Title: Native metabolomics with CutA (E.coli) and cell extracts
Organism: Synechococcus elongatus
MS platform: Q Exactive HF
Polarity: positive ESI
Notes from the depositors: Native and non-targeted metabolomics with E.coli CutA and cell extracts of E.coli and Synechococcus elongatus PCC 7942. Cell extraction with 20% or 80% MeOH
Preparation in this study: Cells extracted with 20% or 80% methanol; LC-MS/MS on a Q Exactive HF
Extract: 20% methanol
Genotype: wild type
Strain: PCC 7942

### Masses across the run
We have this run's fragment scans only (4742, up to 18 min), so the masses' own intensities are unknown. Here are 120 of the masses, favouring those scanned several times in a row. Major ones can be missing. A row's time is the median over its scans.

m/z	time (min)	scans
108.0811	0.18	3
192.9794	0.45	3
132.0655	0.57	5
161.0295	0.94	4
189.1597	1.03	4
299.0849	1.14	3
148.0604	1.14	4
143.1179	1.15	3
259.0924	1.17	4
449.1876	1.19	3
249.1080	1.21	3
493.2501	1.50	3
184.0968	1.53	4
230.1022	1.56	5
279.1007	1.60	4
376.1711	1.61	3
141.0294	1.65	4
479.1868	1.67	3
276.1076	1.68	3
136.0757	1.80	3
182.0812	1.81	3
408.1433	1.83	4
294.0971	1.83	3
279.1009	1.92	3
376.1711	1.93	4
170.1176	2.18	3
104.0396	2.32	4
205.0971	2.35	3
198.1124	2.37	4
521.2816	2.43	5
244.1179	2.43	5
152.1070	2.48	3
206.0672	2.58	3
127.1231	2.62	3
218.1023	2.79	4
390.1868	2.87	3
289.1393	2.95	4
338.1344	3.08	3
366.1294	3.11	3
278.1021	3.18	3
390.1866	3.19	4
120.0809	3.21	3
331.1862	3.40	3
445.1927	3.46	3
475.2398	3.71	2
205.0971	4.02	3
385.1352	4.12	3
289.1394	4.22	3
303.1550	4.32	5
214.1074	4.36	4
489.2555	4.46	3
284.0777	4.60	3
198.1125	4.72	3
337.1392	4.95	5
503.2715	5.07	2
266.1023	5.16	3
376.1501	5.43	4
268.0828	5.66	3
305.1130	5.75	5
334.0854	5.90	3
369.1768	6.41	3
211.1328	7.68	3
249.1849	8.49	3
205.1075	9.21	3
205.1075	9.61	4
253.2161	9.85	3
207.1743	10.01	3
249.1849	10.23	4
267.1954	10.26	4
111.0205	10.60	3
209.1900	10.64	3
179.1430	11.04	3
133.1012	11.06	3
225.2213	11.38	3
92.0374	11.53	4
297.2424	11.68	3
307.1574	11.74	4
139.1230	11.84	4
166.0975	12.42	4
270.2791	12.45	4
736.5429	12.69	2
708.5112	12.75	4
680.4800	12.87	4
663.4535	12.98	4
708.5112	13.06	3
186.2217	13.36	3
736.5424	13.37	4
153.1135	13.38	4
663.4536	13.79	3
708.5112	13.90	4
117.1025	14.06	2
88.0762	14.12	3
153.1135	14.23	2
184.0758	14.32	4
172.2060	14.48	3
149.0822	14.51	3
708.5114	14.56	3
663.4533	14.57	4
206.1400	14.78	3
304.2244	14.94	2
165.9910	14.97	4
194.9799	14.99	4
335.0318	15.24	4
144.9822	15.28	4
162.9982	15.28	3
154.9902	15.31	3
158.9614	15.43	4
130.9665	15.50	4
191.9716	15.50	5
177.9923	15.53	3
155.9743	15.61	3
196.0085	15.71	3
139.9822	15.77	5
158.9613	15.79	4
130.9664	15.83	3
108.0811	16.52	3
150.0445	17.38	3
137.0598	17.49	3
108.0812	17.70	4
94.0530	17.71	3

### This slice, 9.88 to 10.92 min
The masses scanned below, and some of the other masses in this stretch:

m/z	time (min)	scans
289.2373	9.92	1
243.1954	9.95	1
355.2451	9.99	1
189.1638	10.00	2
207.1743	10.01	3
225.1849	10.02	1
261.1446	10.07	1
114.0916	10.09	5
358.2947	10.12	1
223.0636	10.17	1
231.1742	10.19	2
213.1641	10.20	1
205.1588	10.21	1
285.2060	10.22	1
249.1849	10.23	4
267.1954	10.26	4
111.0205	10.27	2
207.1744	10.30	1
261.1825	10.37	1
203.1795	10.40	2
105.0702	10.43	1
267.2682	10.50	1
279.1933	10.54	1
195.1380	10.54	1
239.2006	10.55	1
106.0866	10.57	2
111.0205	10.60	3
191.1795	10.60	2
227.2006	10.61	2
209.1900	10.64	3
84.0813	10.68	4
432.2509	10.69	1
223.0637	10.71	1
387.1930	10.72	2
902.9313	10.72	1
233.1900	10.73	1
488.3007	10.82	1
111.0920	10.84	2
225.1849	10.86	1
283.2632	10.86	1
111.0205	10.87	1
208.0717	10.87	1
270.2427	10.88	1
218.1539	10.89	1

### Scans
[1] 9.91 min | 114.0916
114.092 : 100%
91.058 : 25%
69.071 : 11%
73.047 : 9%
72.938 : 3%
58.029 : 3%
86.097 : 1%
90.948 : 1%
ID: Likely formula C6H11NO ([M+H]+, ion C6H12NO+).

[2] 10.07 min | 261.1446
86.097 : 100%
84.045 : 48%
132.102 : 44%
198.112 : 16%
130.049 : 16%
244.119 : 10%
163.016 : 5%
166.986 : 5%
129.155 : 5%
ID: [M+H]+ of C11H20N2O5; a weak lead is 2-[[(4S)-4-amino-4-carboxybutanoyl]amino]hexanoic acid, CCCCC(NC(=O)CCC(N)C(=O)O)C(=O)O or something close to it.
Peak assignments: 84.045: C4H6NO+ | 86.097: C5H12N+ | 130.049: C5H8NO3+ | 132.102: C6H14NO2+ | 198.112: C10H16NO3+ | 244.119: C11H18NO5+

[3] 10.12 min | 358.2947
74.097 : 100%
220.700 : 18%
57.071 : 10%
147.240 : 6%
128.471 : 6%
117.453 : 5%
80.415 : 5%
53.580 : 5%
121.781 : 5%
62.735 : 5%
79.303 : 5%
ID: Best ion formula, uncertain: C20H40NO4+.
Peak assignments: 57.071: C4H9+ | 74.097: C4H12N+

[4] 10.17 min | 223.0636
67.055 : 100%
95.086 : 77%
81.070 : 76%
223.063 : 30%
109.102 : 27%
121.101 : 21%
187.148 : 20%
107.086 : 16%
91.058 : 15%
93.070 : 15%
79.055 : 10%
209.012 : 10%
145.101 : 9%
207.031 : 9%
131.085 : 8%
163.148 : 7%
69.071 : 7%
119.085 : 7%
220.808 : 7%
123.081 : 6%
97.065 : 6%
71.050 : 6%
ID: Small ions: 131.085 C10H11+, 119.085 C9H11+, 107.086 C8H11+, 95.086 C7H11+, 93.070 C7H9+, 81.070 C6H9+, 71.050 C4H7O+. No formula scored well. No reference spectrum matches.

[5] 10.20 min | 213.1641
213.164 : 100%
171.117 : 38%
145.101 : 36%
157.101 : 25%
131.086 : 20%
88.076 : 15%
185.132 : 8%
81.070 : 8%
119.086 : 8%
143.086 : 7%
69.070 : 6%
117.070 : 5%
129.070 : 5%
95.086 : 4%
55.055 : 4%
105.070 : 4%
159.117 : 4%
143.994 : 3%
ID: Ion formula C16H21+; adduct and structure open.
Peak assignments: 55.055: C4H7+ | 69.070: C5H9+ | 81.070: C6H9+ | 95.086: C7H11+ | 105.070: C8H9+ | 117.070: C9H9+ | 119.086: C9H11+ | 129.070: C10H9+ | 131.086: C10H11+ | 143.086: C11H11+ | 145.101: C11H13+ | 157.101: C12H13+ | 159.117: C12H15+ | 171.117: C13H15+ | 185.132: C14H17+ | 213.164: precursor

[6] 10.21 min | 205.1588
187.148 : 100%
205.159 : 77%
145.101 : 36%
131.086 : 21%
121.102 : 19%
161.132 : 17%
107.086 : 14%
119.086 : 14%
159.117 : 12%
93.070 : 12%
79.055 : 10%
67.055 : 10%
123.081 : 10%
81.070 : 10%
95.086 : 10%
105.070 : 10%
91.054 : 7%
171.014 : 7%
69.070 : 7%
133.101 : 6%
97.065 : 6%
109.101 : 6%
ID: Ion formula C14H21O+; adduct and structure open.
Peak assignments: 67.055: C5H7+ | 69.070: C5H9+ | 79.055: C6H7+ | 81.070: C6H9+ | 91.054: C7H7+ | 93.070: C7H9+ | 95.086: C7H11+ | 97.065: C6H9O+ | 105.070: C8H9+ | 107.086: C8H11+ | 109.101: C8H13+ | 119.086: C9H11+ | 121.102: C9H13+ | 123.081: C8H11O+ | 131.086: C10H11+ | 133.101: C10H13+ | 145.101: C11H13+ | 159.117: C12H15+ | 161.132: C12H17+ | 187.148: C14H19+ | 205.159: precursor

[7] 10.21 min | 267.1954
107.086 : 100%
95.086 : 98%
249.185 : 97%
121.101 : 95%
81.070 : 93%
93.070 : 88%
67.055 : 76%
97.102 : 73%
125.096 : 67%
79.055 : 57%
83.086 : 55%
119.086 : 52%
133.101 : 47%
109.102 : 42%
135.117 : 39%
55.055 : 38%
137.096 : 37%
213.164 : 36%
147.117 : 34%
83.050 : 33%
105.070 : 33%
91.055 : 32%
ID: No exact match. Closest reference: FA 18:2;O3 ([M+H-2H2O]+ 293.2111), shifted by -26.0157 (-C2H2). That gives C16H27O3+. The scaffold is a hypothesis.
Peak assignments: 55.055: C4H7+ | 67.055: C5H7+ | 79.055: C6H7+ | 81.070: C6H9+ | 83.050: C5H7O+ | 83.086: C6H11+ | 91.055: C7H7+ | 93.070: C7H9+ | 95.086: C7H11+ | 97.102: C7H13+ | 105.070: C8H9+ | 107.086: C8H11+ | 109.102: C8H13+ | 119.086: C9H11+ | 121.101: C9H13+ | 125.096: C8H13O+ | 133.101: C10H13+ | 135.117: C10H15+ | 137.096: C9H13O+ | 147.117: C11H15+ | 213.164: C16H21+ | 249.185: C16H25O2+

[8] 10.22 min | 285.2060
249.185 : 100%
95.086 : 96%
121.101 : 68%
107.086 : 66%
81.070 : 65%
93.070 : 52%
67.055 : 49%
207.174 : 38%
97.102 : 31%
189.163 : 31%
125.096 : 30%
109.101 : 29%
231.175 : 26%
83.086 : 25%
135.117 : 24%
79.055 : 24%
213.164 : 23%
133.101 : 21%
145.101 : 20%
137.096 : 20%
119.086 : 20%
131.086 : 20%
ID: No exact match. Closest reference: FA 18:2;O3 ([M+H-H2O]+ 311.2217), shifted by -26.0157 (-C2H2). Ion formula C16H29O4+. The link is tentative.
Peak assignments: 67.055: C5H7+ | 79.055: C6H7+ | 81.070: C6H9+ | 83.086: C6H11+ | 93.070: C7H9+ | 95.086: C7H11+ | 97.102: C7H13+ | 107.086: C8H11+ | 109.101: C8H13+ | 119.086: C9H11+ | 121.101: C9H13+ | 125.096: C8H13O+ | 131.086: C10H11+ | 133.101: C10H13+ | 135.117: C10H15+ | 137.096: C9H13O+ | 145.101: C11H13+ | 213.164: C16H21+ | 231.175: C16H23O+ | 249.185: C16H25O2+

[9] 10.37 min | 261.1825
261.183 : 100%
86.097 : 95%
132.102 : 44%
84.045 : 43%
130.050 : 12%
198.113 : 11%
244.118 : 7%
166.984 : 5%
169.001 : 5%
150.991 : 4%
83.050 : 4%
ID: Small ions: 132.102 C6H14NO2+, 130.050 C5H8NO3+, 86.097 C5H12N+. Possible markers: 86.097 (leucine or isoleucine immonium). No formula scored well. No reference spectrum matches.

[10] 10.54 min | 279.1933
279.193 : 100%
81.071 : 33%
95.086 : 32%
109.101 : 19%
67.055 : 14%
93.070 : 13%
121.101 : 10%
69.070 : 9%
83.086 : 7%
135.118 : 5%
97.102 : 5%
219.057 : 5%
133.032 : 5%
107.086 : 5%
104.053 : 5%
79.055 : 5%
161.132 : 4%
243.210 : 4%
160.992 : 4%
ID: Best ion formula, uncertain: C15H28NaO3+.
Peak assignments: 67.055: C5H7+ | 69.070: C5H9+ | 79.055: C6H7+ | 81.071: C6H9+ | 83.086: C6H11+ | 93.070: C7H9+ | 95.086: C7H11+ | 97.102: C7H13+ | 107.086: C8H11+ | 109.101: C8H13+ | 121.101: C9H13+ | 135.118: C10H15+ | 161.132: C12H17+ | 279.193: precursor

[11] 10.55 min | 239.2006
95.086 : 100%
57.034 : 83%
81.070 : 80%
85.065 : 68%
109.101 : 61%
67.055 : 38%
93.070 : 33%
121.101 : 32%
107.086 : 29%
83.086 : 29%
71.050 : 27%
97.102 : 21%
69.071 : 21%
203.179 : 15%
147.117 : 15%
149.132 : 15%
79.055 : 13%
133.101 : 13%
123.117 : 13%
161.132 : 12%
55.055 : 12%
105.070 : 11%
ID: Likely formula C15H26O2 ([M+H]+, ion C15H27O2+).
Peak assignments: 55.055: C4H7+ | 57.034: C3H5O+ | 67.055: C5H7+ | 69.071: C5H9+ | 71.050: C4H7O+ | 79.055: C6H7+ | 81.070: C6H9+ | 83.086: C6H11+ | 85.065: C5H9O+ | 93.070: C7H9+ | 95.086: C7H11+ | 97.102: C7H13+ | 105.070: C8H9+ | 107.086: C8H11+ | 109.101: C8H13+ | 121.101: C9H13+ | 123.117: C9H15+ | 149.132: C11H17+ | 161.132: C12H17+ | 203.179: C15H23+

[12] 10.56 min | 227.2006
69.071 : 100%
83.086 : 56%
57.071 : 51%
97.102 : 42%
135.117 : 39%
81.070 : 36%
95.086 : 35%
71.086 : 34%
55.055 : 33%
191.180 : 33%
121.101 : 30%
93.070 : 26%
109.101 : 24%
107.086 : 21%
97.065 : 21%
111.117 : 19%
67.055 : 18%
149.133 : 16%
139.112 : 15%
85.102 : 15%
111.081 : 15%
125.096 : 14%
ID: Ion formula C14H27O2+; adduct and structure open.
Peak assignments: 55.055: C4H7+ | 57.071: C4H9+ | 67.055: C5H7+ | 69.071: C5H9+ | 71.086: C5H11+ | 81.070: C6H9+ | 83.086: C6H11+ | 85.102: C6H13+ | 93.070: C7H9+ | 95.086: C7H11+ | 97.065: C6H9O+ | 97.102: C7H13+ | 107.086: C8H11+ | 109.101: C8H13+ | 111.081: C7H11O+ | 111.117: C8H15+ | 121.101: C9H13+ | 125.096: C8H13O+ | 139.112: C9H15O+ | 149.133: C11H17+ | 191.180: C14H23+

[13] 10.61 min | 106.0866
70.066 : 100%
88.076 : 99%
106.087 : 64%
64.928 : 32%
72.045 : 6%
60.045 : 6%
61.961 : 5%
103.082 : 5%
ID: Likely Diethanolamine, OCCNCCO (C4H11NO2, [M+H]+). Likely class: Organonitrogen compounds.
Peak assignments: 60.045: C2H6NO+ | 70.066: C4H8N+ | 72.045: C3H6NO+ | 88.076: C4H10NO+ | 106.087: precursor
Possible structures for C4H11NO2 [M+H]+ (probability): Diethanolamine, OCCNCCO 0.87 | none of these 0.13

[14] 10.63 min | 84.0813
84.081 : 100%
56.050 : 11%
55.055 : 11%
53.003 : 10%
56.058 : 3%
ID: Best ion formula, uncertain: C5H10N+.
Peak assignments: 55.055: C4H7+ | 56.050: C3H6N+ | 84.081: precursor
Possible structures for C5H9N [M+H]+ (probability): 2-methyl-1-azabicyclo[1.1.1]pentane, CC1C2CN1C2 0.10 | 1,2,3,6-Tetrahydropyridine, C1=CCNCC1 0.07 | 2-Methylbutyronitrile, CCC(C)C#N 0.05 | none of these 0.78

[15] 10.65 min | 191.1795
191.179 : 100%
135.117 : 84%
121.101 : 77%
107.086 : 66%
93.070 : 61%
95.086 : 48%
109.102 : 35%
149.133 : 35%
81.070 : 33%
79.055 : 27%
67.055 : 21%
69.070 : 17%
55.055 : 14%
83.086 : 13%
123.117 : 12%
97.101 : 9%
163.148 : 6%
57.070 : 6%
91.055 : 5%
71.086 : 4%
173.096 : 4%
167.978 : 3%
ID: Ion formula C14H23+; adduct and structure open.
Peak assignments: 55.055: C4H7+ | 57.070: C4H9+ | 67.055: C5H7+ | 69.070: C5H9+ | 71.086: C5H11+ | 79.055: C6H7+ | 81.070: C6H9+ | 83.086: C6H11+ | 91.055: C7H7+ | 93.070: C7H9+ | 95.086: C7H11+ | 97.101: C7H13+ | 107.086: C8H11+ | 109.102: C8H13+ | 121.101: C9H13+ | 123.117: C9H15+ | 135.117: C10H15+ | 149.133: C11H17+ | 163.148: C12H19+ | 191.179: precursor

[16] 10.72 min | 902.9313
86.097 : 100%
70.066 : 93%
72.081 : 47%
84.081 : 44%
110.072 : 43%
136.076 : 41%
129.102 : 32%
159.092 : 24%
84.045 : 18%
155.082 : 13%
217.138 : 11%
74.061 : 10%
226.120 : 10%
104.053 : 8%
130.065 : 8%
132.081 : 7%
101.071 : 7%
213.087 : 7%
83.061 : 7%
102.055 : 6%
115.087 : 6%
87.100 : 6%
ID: Small ions: 159.092 C10H11N2+, 155.082 C7H11N2O2+, 136.076 C8H10NO+, 132.081 C9H10N+, 130.065 C9H8N+, 129.102 C6H13N2O+, 115.087 C5H11N2O+, 110.072 C5H8N3+, 102.055 C4H8NO2+, 101.071 C4H9N2O+, 86.097 C5H12N+, 84.081 C5H10N+, 83.061 C4H7N2+, 74.061 C3H8NO+. Possible markers: 159.092 (tryptophan immonium), 136.076 (tyrosine immonium), 110.072 (histidine immonium). No formula scored well. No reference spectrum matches.

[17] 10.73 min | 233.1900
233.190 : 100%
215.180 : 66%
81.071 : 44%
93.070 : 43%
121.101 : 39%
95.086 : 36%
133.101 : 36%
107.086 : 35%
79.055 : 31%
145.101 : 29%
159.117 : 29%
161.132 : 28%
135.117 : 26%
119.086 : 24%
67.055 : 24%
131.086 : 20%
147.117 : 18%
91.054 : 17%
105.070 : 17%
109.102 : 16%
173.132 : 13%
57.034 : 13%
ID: Ion formula C16H25O+; adduct and structure open.
Peak assignments: 57.034: C3H5O+ | 67.055: C5H7+ | 79.055: C6H7+ | 81.071: C6H9+ | 91.054: C7H7+ | 93.070: C7H9+ | 95.086: C7H11+ | 105.070: C8H9+ | 107.086: C8H11+ | 109.102: C8H13+ | 119.086: C9H11+ | 121.101: C9H13+ | 131.086: C10H11+ | 133.101: C10H13+ | 135.117: C10H15+ | 145.101: C11H13+ | 147.117: C11H15+ | 159.117: C12H15+ | 161.132: C12H17+ | 173.132: C13H17+ | 215.180: C16H23+ | 233.190: precursor

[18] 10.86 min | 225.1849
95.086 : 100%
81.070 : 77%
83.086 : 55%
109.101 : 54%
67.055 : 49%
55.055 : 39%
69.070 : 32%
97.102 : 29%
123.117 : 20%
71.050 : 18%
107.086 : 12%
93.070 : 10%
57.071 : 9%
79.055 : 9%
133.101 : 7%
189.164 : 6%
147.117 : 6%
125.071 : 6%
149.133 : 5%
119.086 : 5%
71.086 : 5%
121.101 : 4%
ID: Ion formula C14H25O2+; adduct and structure open.
Peak assignments: 55.055: C4H7+ | 57.071: C4H9+ | 67.055: C5H7+ | 69.070: C5H9+ | 71.050: C4H7O+ | 71.086: C5H11+ | 79.055: C6H7+ | 81.070: C6H9+ | 83.086: C6H11+ | 93.070: C7H9+ | 95.086: C7H11+ | 97.102: C7H13+ | 107.086: C8H11+ | 109.101: C8H13+ | 119.086: C9H11+ | 121.101: C9H13+ | 123.117: C9H15+ | 147.117: C11H15+ | 149.133: C11H17+ | 189.164: C14H21+

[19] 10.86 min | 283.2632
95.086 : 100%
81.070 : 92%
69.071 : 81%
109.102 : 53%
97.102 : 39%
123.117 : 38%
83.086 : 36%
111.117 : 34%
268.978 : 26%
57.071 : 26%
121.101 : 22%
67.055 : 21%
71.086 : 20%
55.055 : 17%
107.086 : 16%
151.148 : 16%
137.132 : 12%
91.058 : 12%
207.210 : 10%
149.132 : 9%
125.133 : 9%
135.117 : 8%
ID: Likely formula C18H34O2 ([M+H]+, ion C18H35O2+).
Peak assignments: 55.055: C4H7+ | 57.071: C4H9+ | 67.055: C5H7+ | 69.071: C5H9+ | 71.086: C5H11+ | 81.070: C6H9+ | 83.086: C6H11+ | 95.086: C7H11+ | 97.102: C7H13+ | 107.086: C8H11+ | 109.102: C8H13+ | 111.117: C8H15+ | 121.101: C9H13+ | 123.117: C9H15+ | 125.133: C9H17+ | 135.117: C10H15+ | 137.132: C10H17+ | 149.132: C11H17+ | 151.148: C11H19+ | 207.210: C15H27+

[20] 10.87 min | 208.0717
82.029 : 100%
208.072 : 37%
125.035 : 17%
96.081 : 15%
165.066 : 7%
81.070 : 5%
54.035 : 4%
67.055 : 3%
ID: Likely formula C9H9N3O3 ([M+H]+, ion C9H10N3O3+).
Peak assignments: 54.035: C3H4N+ | 81.070: C6H9+ | 82.029: C4H4NO+ | 96.081: C6H10N+ | 125.035: C5H5N2O2+ | 165.066: C8H9N2O2+ | 208.072: precursor

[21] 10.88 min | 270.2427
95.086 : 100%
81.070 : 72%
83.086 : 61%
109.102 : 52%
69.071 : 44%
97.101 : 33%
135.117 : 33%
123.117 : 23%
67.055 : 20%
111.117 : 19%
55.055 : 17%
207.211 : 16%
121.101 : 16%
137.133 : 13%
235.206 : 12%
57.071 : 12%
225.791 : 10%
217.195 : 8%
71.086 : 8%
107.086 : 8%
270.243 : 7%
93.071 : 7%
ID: Likely formula C16H28O2 ([M+NH4]+, ion C16H32NO2+).
Peak assignments: 55.055: C4H7+ | 57.071: C4H9+ | 67.055: C5H7+ | 69.071: C5H9+ | 71.086: C5H11+ | 81.070: C6H9+ | 83.086: C6H11+ | 93.071: C7H9+ | 95.086: C7H11+ | 97.101: C7H13+ | 107.086: C8H11+ | 109.102: C8H13+ | 111.117: C8H15+ | 121.101: C9H13+ | 123.117: C9H15+ | 135.117: C10H15+ | 137.133: C10H17+ | 207.211: C15H27+ | 217.195: C16H25+ | 235.206: C16H27O+ | 270.243: precursor

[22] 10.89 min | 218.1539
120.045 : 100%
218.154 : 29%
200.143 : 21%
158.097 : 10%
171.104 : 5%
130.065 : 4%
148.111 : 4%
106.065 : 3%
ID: Likely formula C14H19NO ([M+H]+, ion C14H20NO+).
Peak assignments: 120.045: C7H6NO+ | 158.097: C11H12N+ | 200.143: C14H18N+ | 218.154: precursor

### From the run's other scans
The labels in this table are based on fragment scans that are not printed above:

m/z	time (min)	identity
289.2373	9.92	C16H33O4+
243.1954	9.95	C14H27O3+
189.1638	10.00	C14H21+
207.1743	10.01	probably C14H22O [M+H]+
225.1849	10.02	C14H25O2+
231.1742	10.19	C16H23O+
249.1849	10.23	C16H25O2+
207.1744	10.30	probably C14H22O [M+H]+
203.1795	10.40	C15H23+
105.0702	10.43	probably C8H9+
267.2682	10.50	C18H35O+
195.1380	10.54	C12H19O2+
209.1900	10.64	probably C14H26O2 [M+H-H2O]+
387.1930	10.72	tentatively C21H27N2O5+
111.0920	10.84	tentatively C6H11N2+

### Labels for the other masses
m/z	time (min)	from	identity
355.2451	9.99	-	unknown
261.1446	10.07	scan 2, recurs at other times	tentatively 2-[[(4S)-4-amino-4-carboxybutanoyl]amino]hexanoic acid or an isomer, C11H20N2O5 [M+H]+ (perhaps background, or a peak's tail)
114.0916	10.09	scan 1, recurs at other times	probably C6H11NO [M+H]+ (perhaps background, or a peak's tail)
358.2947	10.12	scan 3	tentatively C20H40NO4+
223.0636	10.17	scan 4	unknown
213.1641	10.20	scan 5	C16H21+
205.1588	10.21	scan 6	C14H21O+
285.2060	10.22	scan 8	C16H29O4+
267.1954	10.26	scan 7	C16H27O3+
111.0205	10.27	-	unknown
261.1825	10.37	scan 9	unknown
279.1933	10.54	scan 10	tentatively C15H28NaO3+
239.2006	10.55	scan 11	probably C15H26O2 [M+H]+
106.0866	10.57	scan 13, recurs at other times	likely Diethanolamine, C4H11NO2 [M+H]+, usually a lab contaminant (perhaps background, or a peak's tail)
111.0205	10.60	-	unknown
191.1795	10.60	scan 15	C14H23+
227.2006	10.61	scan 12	C14H27O2+
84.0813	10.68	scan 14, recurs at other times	tentatively C5H10N+ (perhaps background, or a peak's tail)
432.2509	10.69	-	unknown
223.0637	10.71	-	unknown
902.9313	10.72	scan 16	unknown
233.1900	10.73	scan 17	C16H25O+
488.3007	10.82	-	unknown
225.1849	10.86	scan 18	C14H25O2+
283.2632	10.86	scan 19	probably C18H34O2 [M+H]+
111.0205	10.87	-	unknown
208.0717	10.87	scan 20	probably C9H9N3O3 [M+H]+
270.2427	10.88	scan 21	probably C16H28O2 [M+NH4]+
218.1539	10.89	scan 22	probably C14H19NO [M+H]+